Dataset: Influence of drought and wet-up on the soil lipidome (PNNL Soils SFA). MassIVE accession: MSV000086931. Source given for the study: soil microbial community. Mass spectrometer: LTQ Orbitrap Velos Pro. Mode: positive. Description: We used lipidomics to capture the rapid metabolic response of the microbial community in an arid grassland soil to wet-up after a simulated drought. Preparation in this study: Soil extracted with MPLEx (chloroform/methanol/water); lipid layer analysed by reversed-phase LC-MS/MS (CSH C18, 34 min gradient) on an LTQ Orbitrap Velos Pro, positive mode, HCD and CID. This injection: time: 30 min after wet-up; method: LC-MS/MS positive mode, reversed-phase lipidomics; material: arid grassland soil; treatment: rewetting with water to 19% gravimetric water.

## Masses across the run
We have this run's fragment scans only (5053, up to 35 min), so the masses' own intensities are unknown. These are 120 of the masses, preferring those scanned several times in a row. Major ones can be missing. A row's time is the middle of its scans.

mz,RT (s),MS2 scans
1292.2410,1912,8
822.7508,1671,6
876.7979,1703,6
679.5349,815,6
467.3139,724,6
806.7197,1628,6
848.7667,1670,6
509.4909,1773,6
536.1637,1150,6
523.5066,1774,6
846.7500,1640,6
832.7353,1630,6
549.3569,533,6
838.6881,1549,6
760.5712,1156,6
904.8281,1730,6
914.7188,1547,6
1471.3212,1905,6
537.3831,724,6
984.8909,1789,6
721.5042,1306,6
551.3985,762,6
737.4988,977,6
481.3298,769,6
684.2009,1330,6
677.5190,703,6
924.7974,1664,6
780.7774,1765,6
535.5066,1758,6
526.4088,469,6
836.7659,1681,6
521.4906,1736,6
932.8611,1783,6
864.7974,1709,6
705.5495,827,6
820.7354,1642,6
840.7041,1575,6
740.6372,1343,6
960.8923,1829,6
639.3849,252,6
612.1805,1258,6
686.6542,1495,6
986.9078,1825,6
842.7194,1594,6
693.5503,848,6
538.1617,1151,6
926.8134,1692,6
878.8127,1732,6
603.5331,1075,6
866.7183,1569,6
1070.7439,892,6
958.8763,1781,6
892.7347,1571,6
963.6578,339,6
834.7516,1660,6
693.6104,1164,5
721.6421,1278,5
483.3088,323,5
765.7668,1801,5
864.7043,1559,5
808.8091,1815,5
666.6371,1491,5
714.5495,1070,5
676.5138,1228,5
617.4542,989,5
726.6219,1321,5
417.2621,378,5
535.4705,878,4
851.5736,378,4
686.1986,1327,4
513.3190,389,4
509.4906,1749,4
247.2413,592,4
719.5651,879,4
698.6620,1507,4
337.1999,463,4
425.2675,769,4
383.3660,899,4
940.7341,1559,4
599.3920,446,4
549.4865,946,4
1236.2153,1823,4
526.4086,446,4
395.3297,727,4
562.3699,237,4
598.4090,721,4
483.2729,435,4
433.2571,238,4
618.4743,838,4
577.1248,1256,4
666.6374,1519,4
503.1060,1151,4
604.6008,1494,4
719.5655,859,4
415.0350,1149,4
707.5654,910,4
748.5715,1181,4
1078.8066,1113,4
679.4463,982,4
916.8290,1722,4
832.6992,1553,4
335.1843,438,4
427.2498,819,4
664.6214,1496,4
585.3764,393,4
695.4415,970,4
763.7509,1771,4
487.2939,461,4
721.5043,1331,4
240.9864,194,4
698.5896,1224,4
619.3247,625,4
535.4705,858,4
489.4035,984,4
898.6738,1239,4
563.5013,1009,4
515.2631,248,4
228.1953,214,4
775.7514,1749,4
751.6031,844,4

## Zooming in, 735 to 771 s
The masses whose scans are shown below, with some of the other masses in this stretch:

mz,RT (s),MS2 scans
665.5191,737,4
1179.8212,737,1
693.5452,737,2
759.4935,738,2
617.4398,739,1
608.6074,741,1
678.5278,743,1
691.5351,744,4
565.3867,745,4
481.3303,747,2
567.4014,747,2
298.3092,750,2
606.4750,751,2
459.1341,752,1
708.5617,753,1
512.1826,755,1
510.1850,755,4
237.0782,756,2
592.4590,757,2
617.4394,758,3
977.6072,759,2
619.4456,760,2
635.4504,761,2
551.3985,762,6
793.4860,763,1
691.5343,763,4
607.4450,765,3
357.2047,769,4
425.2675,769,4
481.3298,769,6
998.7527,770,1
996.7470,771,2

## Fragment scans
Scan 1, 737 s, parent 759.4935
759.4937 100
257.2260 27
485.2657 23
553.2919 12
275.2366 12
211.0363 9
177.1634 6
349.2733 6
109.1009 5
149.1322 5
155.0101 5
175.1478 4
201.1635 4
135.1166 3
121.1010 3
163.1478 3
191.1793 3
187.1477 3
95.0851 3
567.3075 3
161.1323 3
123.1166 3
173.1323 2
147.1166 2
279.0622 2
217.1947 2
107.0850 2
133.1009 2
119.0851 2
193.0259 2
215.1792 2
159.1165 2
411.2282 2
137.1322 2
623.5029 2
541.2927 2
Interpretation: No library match. Formula candidates: C44H72O8P+, score 0.36. Low-mass fragments fit 163.1478 C12H19+, 149.1322 C11H17+, 135.1166 C10H15+, 121.1010 C9H13+, 109.1009 C8H13+.

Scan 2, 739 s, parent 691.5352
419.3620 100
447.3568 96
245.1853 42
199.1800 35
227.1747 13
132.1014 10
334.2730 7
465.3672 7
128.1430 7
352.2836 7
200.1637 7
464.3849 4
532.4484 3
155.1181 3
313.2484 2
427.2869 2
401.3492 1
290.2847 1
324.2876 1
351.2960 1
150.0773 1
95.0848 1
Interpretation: Ion formula probably C39H71N4O6+.

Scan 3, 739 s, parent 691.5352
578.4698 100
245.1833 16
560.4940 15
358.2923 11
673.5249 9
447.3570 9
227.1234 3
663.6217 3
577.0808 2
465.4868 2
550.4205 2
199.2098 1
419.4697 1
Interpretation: Likely inorganic or metal-containing ion. This scan alone may not settle the call.

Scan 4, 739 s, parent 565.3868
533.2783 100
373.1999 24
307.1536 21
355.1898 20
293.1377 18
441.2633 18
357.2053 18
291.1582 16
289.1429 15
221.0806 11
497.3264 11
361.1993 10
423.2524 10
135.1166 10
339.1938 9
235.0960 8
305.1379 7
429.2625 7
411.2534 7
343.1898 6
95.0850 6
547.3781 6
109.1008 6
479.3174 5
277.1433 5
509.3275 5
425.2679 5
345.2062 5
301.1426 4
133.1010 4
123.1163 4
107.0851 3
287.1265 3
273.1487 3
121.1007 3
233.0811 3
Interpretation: The ion is C36H53O5+. Likely class: Prenol lipids.

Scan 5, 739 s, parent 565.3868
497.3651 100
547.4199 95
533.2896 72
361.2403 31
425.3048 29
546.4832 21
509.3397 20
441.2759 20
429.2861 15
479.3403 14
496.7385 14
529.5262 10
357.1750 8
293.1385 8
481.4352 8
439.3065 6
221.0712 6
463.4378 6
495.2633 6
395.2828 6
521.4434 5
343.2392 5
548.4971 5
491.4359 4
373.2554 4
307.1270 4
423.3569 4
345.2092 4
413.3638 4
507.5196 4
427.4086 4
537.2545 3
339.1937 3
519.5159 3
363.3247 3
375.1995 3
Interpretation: The ion is C36H53O5+. This scan alone may not settle the call. Some main peaks are unassigned, so the spectrum may be mixed.

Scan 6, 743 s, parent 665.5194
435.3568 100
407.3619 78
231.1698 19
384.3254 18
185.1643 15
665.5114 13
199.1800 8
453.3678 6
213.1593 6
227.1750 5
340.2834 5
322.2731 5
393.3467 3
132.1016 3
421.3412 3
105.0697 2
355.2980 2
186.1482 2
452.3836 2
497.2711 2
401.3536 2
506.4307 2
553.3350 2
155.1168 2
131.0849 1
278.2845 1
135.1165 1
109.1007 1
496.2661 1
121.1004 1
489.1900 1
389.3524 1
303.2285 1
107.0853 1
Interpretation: C37H69N4O6+; most likely C37H68N4O6 as [M+H]+. No structure assigned.

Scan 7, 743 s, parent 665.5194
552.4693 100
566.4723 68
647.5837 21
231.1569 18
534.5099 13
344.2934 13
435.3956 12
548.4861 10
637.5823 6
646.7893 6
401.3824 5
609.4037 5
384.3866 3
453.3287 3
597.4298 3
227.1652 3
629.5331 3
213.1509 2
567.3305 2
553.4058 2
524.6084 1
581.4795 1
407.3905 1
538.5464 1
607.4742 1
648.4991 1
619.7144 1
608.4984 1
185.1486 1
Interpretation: Ion formula probably C37H69N4O6+. This scan alone may not settle the call.

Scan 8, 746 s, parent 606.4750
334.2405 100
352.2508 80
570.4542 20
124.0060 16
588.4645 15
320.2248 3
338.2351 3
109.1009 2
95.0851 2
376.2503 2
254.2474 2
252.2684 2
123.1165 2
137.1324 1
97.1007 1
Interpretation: Assigned product ions: 588.4645 C33H66NO5S+, 570.4542 C33H64NO4S+, 352.2508 C17H38NO4S+, 334.2405 C17H36NO3S+, 124.0060 C2H6NO3S+. C33H68NO6S+; most likely C33H67NO6S as [M+H]+. No structure assigned.
Ranked candidates for C33H67NO6S [M+H]+:
CC(C)CCCCCCCCCCCC(O)C(=O)NC(CS(=O)(=O)O)C(O)CCCCCCCCCCCC(C)C (in silico) (7%)
CCCCCCCCCCCCCCC(O)C(=O)NC(CS(=O)(=O)O)C(O)CCCCCCCCCCCCCC (4%)
not listed (89%)

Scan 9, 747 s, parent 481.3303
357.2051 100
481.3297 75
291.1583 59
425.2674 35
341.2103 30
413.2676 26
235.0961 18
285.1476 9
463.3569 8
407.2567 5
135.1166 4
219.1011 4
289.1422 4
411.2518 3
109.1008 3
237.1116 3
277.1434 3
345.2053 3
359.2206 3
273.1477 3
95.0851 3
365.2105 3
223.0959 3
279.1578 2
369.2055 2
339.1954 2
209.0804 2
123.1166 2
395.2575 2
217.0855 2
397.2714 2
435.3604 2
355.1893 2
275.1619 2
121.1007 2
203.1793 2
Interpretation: Ion formula probably C31H45O4+.

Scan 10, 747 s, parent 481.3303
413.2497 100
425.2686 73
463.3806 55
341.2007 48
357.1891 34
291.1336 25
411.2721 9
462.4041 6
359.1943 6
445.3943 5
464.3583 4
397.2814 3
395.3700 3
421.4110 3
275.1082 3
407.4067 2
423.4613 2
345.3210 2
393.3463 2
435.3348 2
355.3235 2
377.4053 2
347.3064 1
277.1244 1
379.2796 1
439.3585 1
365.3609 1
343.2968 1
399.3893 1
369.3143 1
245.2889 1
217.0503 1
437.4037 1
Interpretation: Ion formula probably C31H45O4+. This scan alone may not settle the call. Some main peaks are unassigned, so the spectrum may be mixed.

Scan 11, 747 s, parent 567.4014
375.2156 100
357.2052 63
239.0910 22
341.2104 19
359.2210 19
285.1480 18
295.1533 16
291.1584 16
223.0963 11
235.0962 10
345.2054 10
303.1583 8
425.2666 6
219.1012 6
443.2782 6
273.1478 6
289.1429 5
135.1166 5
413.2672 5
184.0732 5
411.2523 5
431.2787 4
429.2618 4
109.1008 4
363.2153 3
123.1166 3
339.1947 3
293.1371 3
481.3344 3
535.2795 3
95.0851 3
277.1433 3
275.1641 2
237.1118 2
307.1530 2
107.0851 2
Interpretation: C36H55O5+; most likely C36H54O5 as [M+H]+. No structure assigned.
Ranked candidates for C36H54O5 [M+H]+:
CCC(C)C(=O)C12C(=O)C3(CC=C(C)CCC=C(C)C)CC(CC(C(C)(C)O)C(CC=C(C)C)(C3=O)C1=O)C2(C)C (6%)
CCC(C)C(=O)C1C(=O)C2(CC=C(C)C)OC(=O)C(CC=C(C)CCC=C(C)C)(CC(CC=C(C)C)C1(C)C)C2=O (4%)
not listed (90%)

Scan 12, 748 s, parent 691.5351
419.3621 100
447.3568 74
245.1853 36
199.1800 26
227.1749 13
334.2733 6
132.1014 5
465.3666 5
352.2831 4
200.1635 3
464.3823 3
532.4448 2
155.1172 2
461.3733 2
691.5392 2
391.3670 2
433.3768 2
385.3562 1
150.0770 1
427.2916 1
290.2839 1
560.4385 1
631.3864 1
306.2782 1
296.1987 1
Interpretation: Assigned product ions: 447.3568 C27H47N2O3+, 419.3621 C26H47N2O2+, 245.1853 C12H25N2O3+. Ion formula probably C39H71N4O6+.

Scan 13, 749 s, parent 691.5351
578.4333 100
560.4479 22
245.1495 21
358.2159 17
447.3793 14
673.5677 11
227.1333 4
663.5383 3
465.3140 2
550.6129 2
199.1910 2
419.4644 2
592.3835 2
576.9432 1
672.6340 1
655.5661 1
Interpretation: Likely inorganic or metal-containing ion. This scan alone may not settle the call.

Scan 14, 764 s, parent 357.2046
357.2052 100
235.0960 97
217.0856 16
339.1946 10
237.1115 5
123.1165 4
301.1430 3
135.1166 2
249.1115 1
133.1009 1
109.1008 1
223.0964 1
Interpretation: The ion is C22H29O4+. May be an in-source fragment.

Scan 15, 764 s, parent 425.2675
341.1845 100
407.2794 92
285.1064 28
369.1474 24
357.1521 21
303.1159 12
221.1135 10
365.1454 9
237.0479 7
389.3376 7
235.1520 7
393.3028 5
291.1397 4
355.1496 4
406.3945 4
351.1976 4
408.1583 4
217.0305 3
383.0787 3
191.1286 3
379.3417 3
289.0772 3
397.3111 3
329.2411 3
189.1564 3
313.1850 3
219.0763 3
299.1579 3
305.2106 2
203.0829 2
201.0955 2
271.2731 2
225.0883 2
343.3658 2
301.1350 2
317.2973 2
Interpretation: Ion formula probably C27H37O4+. This scan alone may not settle the call. Some main peaks are unassigned, so the spectrum may be mixed.

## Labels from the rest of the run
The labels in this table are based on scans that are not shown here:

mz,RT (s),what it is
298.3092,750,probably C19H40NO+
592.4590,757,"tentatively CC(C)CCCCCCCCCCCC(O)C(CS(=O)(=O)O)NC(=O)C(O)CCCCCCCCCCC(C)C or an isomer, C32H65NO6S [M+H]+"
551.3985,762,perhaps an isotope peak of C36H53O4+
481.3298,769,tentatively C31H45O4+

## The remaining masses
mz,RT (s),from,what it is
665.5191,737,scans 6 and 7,probably C37H68N4O6 [M+H]+
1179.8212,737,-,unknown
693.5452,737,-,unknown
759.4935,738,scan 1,unknown
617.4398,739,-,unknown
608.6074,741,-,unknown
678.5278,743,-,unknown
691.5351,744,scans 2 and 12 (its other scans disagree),tentatively C39H71N4O6+
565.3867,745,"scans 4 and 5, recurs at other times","C36H53O5+ (perhaps background, or a peak's tail)"
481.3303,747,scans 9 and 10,tentatively C31H45O4+
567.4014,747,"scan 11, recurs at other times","probably C36H54O5 [M+H]+ (perhaps background, or a peak's tail)"
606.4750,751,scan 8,probably C33H67NO6S [M+H]+
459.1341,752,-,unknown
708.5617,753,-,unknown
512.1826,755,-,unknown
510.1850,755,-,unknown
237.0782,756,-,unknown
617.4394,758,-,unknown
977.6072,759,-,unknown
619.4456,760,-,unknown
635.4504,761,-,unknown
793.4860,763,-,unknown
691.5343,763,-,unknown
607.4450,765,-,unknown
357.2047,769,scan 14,C22H29O4+
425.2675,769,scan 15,tentatively C27H37O4+ (the spectrum may be mixed)
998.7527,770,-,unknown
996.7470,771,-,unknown